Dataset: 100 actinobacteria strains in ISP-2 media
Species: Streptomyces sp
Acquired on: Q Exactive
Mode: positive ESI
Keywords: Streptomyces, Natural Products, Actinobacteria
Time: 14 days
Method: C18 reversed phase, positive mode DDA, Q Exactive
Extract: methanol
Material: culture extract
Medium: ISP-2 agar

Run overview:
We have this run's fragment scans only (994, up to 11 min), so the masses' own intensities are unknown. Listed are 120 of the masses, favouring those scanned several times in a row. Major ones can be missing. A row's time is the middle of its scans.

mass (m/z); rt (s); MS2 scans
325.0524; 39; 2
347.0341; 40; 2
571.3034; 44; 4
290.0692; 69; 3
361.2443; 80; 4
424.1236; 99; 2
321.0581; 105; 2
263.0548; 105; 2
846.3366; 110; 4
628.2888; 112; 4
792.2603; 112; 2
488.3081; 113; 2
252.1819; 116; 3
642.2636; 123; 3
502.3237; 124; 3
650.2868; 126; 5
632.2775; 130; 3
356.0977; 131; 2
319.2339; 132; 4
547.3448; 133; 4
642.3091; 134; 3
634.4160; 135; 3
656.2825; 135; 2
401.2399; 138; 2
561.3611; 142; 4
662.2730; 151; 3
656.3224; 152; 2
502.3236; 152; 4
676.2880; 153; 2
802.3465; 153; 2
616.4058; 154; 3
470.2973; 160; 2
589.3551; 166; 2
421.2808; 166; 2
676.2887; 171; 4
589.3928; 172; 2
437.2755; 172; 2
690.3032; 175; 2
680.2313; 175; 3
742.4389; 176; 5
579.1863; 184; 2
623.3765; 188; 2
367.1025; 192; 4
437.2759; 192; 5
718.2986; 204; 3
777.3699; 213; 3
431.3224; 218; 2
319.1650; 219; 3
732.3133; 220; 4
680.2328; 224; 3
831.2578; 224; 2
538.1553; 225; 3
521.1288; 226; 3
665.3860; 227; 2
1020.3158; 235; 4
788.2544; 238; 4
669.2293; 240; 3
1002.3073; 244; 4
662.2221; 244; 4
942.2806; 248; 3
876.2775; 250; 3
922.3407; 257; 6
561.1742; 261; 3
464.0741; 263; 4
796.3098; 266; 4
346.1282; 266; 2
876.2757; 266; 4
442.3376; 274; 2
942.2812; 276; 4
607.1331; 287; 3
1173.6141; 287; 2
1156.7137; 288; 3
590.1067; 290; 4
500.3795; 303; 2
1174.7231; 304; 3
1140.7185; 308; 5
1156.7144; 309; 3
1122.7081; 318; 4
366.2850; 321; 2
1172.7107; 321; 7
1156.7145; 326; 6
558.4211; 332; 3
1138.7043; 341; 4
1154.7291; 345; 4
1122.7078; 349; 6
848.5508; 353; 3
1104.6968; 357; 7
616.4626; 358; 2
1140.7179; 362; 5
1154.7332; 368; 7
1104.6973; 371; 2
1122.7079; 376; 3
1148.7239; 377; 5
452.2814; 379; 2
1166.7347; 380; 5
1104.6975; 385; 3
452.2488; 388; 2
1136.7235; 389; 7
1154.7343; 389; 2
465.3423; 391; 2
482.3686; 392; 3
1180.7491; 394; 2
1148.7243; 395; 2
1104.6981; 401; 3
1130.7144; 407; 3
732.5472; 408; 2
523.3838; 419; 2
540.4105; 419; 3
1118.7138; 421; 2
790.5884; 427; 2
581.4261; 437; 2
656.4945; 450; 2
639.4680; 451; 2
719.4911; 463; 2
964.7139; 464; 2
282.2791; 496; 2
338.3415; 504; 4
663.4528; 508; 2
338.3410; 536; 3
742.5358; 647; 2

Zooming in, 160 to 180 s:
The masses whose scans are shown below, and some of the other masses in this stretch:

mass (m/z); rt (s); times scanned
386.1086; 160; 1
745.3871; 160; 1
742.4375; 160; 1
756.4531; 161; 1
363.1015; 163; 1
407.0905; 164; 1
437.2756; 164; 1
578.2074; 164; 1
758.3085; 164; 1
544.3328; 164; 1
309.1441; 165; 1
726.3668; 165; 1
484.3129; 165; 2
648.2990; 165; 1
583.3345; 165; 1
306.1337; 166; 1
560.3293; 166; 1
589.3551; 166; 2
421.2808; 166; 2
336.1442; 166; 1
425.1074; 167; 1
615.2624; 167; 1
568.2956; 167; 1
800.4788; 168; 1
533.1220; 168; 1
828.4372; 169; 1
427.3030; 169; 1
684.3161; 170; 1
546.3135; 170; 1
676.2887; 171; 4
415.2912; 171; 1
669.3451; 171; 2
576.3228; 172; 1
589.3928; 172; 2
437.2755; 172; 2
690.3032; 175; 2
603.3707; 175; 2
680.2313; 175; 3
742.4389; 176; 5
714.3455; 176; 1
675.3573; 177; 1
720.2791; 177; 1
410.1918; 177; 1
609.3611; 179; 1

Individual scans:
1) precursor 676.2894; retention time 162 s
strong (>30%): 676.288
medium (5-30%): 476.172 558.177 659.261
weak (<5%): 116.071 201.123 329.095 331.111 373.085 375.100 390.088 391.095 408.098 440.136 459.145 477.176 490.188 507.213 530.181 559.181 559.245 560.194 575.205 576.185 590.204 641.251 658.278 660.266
Formula C34H41ClF3N5O4 ([M+H]+), rings plus double bonds: 15. No structure assigned.
Assigned peaks: 116.071: C5H10NO2+; 201.123: C9H17N2O3+; 459.145: C25H23ClF3N2O+; 558.177: C29H28ClF3N3O3+; 560.194: C29H30ClF3N3O3+; 575.205: C29H31ClF3N4O3+; 576.185: C29H30ClF3N3O4+; 590.204: C30H32ClF3N3O4+; 641.251: C34H37ClF3N4O3+; 658.278: C34H40ClF3N5O3+; 659.261: C34H39ClF3N4O4+; 676.288: precursor

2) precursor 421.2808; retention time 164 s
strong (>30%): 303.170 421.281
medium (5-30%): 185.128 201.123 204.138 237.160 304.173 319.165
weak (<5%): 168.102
Likely formula C22H36N4O4 ([M+H]+, ion C22H37N4O4+). Likely class: Benzene and substituted derivatives.
Assigned peaks: 185.128: C9H17N2O2+; 201.123: C9H17N2O3+; 204.138: C13H18NO+; 237.160: C13H21N2O2+; 303.170: C17H23N2O3+; 319.165: C17H23N2O4+; 421.281: precursor
Candidates for C22H36N4O4 [M+H]+, with the chance of each: NCCCCCN(O)C(=O)CCC(=O)NCCCCCNC(=O)Cc1ccccc1 (in silico): 0.20; none of these: 0.80

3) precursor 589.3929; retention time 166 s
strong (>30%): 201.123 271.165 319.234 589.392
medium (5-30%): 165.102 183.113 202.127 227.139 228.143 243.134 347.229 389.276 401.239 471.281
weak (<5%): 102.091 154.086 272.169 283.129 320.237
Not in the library, but it fragments like deferoxamine (CC(=O)N(O)CCCCCNC(=O)CCC(=O)N(O)CCCCCNC(=O)CCC(=O)N(O)CCCCCN) offset by +28.0313 = +C2H4. So [M+H]+ of C27H52N6O8. The scaffold is a hypothesis.
Assigned peaks: 102.091: C5H12NO+; 154.086: C8H12NO2+; 165.102: C9H13N2O+; 183.113: C9H15N2O2+; 201.123: C9H17N2O3+; 243.134: C11H19N2O4+; 271.165: C13H23N2O4+; 283.129: C13H19N2O5+; 319.234: C14H31N4O4+; 389.276: C18H37N4O5+; 401.239: C18H33N4O6+; 471.281: C22H39N4O7+; 589.392: precursor

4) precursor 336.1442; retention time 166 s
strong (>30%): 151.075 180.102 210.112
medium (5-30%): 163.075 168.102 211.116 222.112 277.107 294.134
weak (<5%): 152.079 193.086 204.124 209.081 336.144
The ion is C17H22NO6+.
Assigned peaks: 151.075: C9H11O2+; 163.075: C10H11O2+; 168.102: C9H14NO2+; 180.102: C10H14NO2+; 193.086: C11H13O3+; 210.112: C11H16NO3+; 222.112: C12H16NO3+; 277.107: C15H17O5+; 294.134: C15H20NO5+; 336.144: precursor

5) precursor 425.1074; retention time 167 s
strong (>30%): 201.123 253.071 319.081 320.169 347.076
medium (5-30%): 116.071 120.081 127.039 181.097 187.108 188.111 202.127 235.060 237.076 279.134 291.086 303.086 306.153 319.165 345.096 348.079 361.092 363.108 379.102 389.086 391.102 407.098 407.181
Ion formula probably C19H21O11+.
Assigned peaks: 127.039: C6H7O3+; 235.060: C12H11O5+; 237.076: C12H13O5+; 253.071: C12H13O6+; 291.086: C15H15O6+; 303.086: C16H15O6+; 319.081: C16H15O7+; 345.096: C18H17O7+; 347.076: C17H15O8+; 361.092: C18H17O8+; 363.108: C18H19O8+; 379.102: C18H19O9+; 389.086: C19H17O9+; 407.098: C19H19O10+

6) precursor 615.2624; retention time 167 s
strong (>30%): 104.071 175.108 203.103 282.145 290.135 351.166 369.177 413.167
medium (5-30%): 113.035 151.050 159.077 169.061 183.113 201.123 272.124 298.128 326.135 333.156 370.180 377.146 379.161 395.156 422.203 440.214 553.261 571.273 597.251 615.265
Neutral losses: CO2 to 571.273. Fragments with one fitting formula: 169.061 C7H9N2O3+, 159.077 C6H11N2O3+, 113.035 C4H5N2O2+, 104.071 C4H10NO2+. Formula: undetermined. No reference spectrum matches.

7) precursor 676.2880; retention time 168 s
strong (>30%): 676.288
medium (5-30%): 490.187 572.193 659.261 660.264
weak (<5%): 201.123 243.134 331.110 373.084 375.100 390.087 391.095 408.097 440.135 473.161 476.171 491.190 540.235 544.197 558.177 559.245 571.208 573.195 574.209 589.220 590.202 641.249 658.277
Level 4: C35H36F3N7O4 | [M+H]+.
Assigned peaks: 201.123: C9H17N2O3+; 243.134: C11H19N2O4+; 544.197: C30H25F3N5O2+; 558.177: C30H23F3N5O3+; 590.202: C31H27F3N5O4+; 641.249: C35H32F3N6O3+; 658.277: C35H35F3N7O3+; 659.261: C35H34F3N6O4+; 676.288: precursor

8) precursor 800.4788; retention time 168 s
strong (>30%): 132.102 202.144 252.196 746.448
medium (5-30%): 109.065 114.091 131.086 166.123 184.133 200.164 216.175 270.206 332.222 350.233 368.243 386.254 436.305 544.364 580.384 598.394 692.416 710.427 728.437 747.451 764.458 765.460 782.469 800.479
Likely formula C41H69NO14 ([M+H]+, ion C41H70NO14+).
Assigned peaks: 109.065: C7H9O+; 114.091: C6H12NO+; 131.086: C10H11+; 132.102: C6H14NO2+; 166.123: C10H16NO+; 184.133: C10H18NO2+; 200.164: C11H22NO2+; 202.144: C10H20NO3+; 216.175: C15H22N+; 252.196: C15H26NO2+; 270.206: C15H28NO3+; 332.222: C20H30NO3+; 350.233: C20H32NO4+; 368.243: C20H34NO5+; 386.254: C20H36NO6+; 436.305: C25H42NO5+; 544.364: C32H50NO6+; 580.384: C32H54NO8+; 598.394: C32H56NO9+; 710.427: C41H60NO9+; 728.437: C41H62NO10+; 746.448: C41H64NO11+; 764.458: C41H66NO12+; 782.469: C41H68NO13+; 800.479: precursor

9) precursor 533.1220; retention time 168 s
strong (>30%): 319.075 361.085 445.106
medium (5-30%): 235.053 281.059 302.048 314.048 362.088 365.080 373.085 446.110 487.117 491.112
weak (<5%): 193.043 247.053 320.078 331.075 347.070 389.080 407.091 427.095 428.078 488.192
Ion formula probably C32H21O8+.
Assigned peaks: 361.085: C25H13O3+; 365.080: C24H13O4+; 427.095: C29H15O4+; 445.106: C29H17O5+; 487.117: C31H19O6+; 491.112: C30H19O7+

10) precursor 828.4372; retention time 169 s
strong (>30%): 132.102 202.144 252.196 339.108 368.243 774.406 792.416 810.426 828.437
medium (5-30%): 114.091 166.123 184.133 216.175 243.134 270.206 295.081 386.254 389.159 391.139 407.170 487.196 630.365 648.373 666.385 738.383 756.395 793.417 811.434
Ion formula probably C41H66NO16+.
Assigned peaks: 114.091: C6H12NO+; 132.102: C6H14NO2+; 166.123: C10H16NO+; 184.133: C10H18NO2+; 202.144: C10H20NO3+; 216.175: C15H22N+; 252.196: C15H26NO2+; 270.206: C15H28NO3+; 295.081: C14H15O7+; 339.108: C16H19O8+; 368.243: C20H34NO5+; 386.254: C20H36NO6+; 389.159: C21H25O7+; 391.139: C20H23O8+; 407.170: C21H27O8+; 630.365: C35H52NO9+; 648.373: C35H54NO10+; 666.385: C35H56NO11+; 738.383: C41H56NO11+; 756.395: C41H58NO12+; 774.406: C41H60NO13+; 792.416: C41H62NO14+; 810.426: C41H64NO15+; 811.434: C41H65NO15+•; 828.437: precursor

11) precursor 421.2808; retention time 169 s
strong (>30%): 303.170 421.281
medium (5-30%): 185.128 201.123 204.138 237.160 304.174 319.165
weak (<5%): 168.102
Likely formula C22H36N4O4 ([M+H]+, ion C22H37N4O4+).
Assigned peaks: 185.128: C9H17N2O2+; 201.123: C9H17N2O3+; 204.138: C13H18NO+; 237.160: C13H21N2O2+; 303.170: C17H23N2O3+; 319.165: C17H23N2O4+; 421.281: precursor
Candidates for C22H36N4O4 [M+H]+, with the chance of each: NCCCCCN(O)C(=O)CCC(=O)NCCCCCNC(=O)Cc1ccccc1 (in silico): 0.20; none of these: 0.80

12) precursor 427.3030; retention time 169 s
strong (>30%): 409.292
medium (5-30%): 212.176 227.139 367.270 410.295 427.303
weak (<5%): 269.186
Formula C20H38N6O4, ion [M+H]+. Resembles leupeptin (CC(=O)NC(CC(C)C)C(=O)NC(CC(C)C)C(=O)NC(C=O)CCCN=C(N)N) but not peak for peak; possibly an isomer.
Assigned peaks: 212.176: C11H22N3O+; 269.186: C14H25N2O3+; 367.270: C19H35N4O3+; 409.292: C20H37N6O3+; 427.303: precursor

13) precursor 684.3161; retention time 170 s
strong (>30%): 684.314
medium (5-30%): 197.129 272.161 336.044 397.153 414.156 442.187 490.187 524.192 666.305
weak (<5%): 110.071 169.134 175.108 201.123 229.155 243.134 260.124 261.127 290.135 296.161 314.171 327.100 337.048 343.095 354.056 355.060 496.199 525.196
Neutral losses: H2O to 666.305. Fragments with one fitting formula: 169.134 C9H17N2O+, 110.071 C5H8N3+. Ranked ion formulas (unconfirmed): C32H50N3O11S+, score 0.20. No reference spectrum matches.

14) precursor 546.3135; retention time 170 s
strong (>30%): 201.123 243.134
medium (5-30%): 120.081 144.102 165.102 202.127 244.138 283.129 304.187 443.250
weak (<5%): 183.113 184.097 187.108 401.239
Likely formula C24H43N5O9 ([M+H]+, ion C24H44N5O9+). Likely class: Fatty Acyls.
Assigned peaks: 120.081: C8H10N+; 144.102: C7H14NO2+; 165.102: C9H13N2O+; 201.123: C9H17N2O3+; 243.134: C11H19N2O4+; 283.129: C13H19N2O5+; 304.187: C13H26N3O5+; 401.239: C18H33N4O6+; 443.250: C20H35N4O7+
Candidates for C24H43N5O9 [M+H]+, with the chance of each: CC(=O)N(O)CCCCCNC(=O)CCC(=O)N(O)CCCCCNC(=O)CCC(=O)N(O)CCCC=O (in silico): 0.16; CC(=O)N(O)CCCCCNC(=O)CCC(=O)N(O)CCCCCNC(=O)CCC(=O)NCCCC(=O)O (in silico): 0.04; none of these: 0.80

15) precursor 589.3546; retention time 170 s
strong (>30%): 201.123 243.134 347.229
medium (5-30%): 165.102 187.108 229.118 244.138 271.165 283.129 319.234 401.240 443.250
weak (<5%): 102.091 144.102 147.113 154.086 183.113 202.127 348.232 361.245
[M+H]+ of C26H48N6O9; a weak lead is CC(=O)N(O)CCCCCNC(=O)CCC(=O)N(O)CCCCCNC(=O)CCC(=O)N(O)CCCCCNC=O or something close to it.
Assigned peaks: 165.102: C9H13N2O+; 183.113: C9H15N2O2+; 187.108: C8H15N2O3+; 201.123: C9H17N2O3+; 229.118: C10H17N2O4+; 243.134: C11H19N2O4+; 271.165: C13H23N2O4+; 283.129: C13H19N2O5+; 319.234: C14H31N4O4+; 347.229: C15H31N4O5+; 401.240: C18H33N4O6+; 443.250: C20H35N4O7+
Candidates for C26H48N6O9 [M+H]+, with the chance of each: CC(=O)N(O)CCCCCNC(=O)CCC(=O)N(O)CCCCCNC(=O)CCC(=O)N(O)CCCCCNC=O: 0.15; CC(=O)NCCCCN(O)C(=O)CCC(=O)NCCCCCN(O)C(=O)CCC(=O)NCCCCCN(O)C(C)=O (in silico): 0.04; CC(=O)N(O)CCCCCNC(=O)CCC(=O)N(O)CCCCCNC(=O)CCC(=O)NCCCCC(N)C(=O)O (in silico): 0.03; none of these: 0.78

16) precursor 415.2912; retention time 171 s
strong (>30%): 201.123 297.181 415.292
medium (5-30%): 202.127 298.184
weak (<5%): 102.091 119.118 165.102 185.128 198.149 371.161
Ion formula probably C20H39N4O5+.
Assigned peaks: 102.091: C5H12NO+; 165.102: C9H13N2O+; 185.128: C9H17N2O2+; 201.123: C9H17N2O3+; 297.181: C15H25N2O4+; 415.292: precursor
Candidates for C20H38N4O5 [M+H]+, with the chance of each: CCCC(=O)NCCCCCN(O)C(=O)CCC(=O)NCCCCCNC(C)=O: 0.14; none of these: 0.86

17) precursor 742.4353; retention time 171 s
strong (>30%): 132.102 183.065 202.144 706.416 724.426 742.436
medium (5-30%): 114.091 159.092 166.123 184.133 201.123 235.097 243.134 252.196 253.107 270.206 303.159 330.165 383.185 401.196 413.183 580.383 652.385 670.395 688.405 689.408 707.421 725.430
Neutral losses: H2O to 724.426, 2 H2O to 706.416, 3 H2O to 688.405. Fragments with one fitting formula: 166.123 C10H16NO+, 159.092 C10H11N2+, 132.102 C6H14NO2+, 114.091 C6H12NO+. Ranked ion formulas (unconfirmed): C42H64NO8S+, score 0.43. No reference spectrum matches.

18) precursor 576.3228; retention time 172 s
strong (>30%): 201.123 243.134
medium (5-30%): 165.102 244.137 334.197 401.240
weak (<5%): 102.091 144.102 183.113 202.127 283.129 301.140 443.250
Level 2: MFO-1 | C25H45N5O10 | [M+H]+ | CC(=O)N(O)CCCCCN=C(O)CCC(=O)N(O)CCCCCN=C(O)CCC(=O)N(O)CCCCC(=O)O.
Assigned peaks: 102.091: C5H12NO+; 144.102: C7H14NO2+; 165.102: C9H13N2O+; 183.113: C9H15N2O2+; 201.123: C9H17N2O3+; 243.134: C11H19N2O4+; 283.129: C13H19N2O5+; 301.140: C13H21N2O6+; 334.197: C14H28N3O6+; 443.250: C20H35N4O7+

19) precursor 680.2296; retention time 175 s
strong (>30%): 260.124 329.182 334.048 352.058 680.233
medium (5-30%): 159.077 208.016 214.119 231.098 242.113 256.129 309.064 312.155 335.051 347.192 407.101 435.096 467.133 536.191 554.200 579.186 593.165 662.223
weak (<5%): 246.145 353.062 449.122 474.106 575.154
Fragments with one fitting formula: 159.077 C6H11N2O3+. Ranked ion formulas (unconfirmed): C30H38N3O15+, score 0.15. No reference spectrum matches.

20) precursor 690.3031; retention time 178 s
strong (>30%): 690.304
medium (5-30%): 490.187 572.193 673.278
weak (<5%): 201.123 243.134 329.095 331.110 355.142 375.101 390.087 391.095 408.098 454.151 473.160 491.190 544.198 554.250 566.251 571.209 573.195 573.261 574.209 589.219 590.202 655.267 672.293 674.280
Neutral losses: NH3 to 673.278, H2O to 672.293. Formula: undetermined. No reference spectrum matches.

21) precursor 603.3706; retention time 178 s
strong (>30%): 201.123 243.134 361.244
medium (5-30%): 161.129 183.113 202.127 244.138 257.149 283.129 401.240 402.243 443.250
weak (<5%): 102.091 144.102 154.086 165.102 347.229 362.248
[M+H]+ of C27H50N6O9; probably CC(=O)NCCCCCN(O)C(=O)CCC(=O)NCCCCCN(O)C(=O)CCC(=O)NCCCCCN(O)C(C)=O or a near isomer.
Assigned peaks: 144.102: C7H14NO2+; 161.129: C7H17N2O2+; 165.102: C9H13N2O+; 183.113: C9H15N2O2+; 201.123: C9H17N2O3+; 243.134: C11H19N2O4+; 257.149: C12H21N2O4+; 283.129: C13H19N2O5+; 347.229: C15H31N4O5+; 361.244: C16H33N4O5+; 401.240: C18H33N4O6+; 443.250: C20H35N4O7+
Candidates for C27H50N6O9 [M+H]+, with the chance of each: CC(=O)NCCCCCN(O)C(=O)CCC(=O)NCCCCCN(O)C(=O)CCC(=O)NCCCCCN(O)C(C)=O: 0.19; none of these: 0.81

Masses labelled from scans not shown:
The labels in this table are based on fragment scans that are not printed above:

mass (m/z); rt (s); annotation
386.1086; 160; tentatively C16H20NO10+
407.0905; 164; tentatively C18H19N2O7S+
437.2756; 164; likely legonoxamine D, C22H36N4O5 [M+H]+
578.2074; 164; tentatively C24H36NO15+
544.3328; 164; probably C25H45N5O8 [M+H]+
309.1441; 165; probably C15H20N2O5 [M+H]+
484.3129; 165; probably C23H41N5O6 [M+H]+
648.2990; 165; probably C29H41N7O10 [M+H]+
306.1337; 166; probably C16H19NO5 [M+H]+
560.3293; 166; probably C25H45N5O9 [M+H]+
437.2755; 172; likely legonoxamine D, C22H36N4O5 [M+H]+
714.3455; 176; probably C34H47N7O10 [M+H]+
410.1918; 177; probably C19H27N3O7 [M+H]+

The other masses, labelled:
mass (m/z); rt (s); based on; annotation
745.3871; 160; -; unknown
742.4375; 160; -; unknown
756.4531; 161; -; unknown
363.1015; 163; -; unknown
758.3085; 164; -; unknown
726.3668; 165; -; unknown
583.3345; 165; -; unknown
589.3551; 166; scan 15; tentatively CC(=O)N(O)CCCCCNC(=O)CCC(=O)N(O)CCCCCNC(=O)CCC(=O)N(O)CCCCCNC=O or an isomer, C26H48N6O9 [M+H]+
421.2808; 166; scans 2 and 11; probably C22H36N4O4 [M+H]+
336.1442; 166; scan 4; C17H22NO6+
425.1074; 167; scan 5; tentatively C19H21O11+
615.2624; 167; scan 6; unknown
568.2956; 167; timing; probably [M+Na]+ of the molecule that gives 546.3135 (C24H43N5O9)
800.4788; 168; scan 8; probably C41H69NO14 [M+H]+
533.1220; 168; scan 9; tentatively C32H21O8+
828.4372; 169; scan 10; tentatively C41H66NO16+
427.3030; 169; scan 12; tentatively leupeptin or an isomer, C20H38N6O4 [M+H]+
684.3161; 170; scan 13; unknown
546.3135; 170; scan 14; probably C24H43N5O9 [M+H]+
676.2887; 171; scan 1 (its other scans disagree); probably C34H41ClF3N5O4 [M+H]+
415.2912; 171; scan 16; tentatively C20H39N4O5+
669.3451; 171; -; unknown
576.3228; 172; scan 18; putatively MFO-1, C25H45N5O10 [M+H]+
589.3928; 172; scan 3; probably C27H52N6O8 [M+H]+
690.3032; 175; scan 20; unknown
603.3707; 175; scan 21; likely CC(=O)NCCCCCN(O)C(=O)CCC(=O)NCCCCCN(O)C(=O)CCC(=O)NCCCCCN(O)C(C)=O or an isomer, C27H50N6O9 [M+H]+
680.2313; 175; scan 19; unknown
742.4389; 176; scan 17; unknown
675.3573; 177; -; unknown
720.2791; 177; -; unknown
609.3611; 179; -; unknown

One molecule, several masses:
- At 170 s, 2 masses probably come from one molecule, C24H43N5O9: 546.3135 [M+H]+ and 568.2956 [M+Na]+.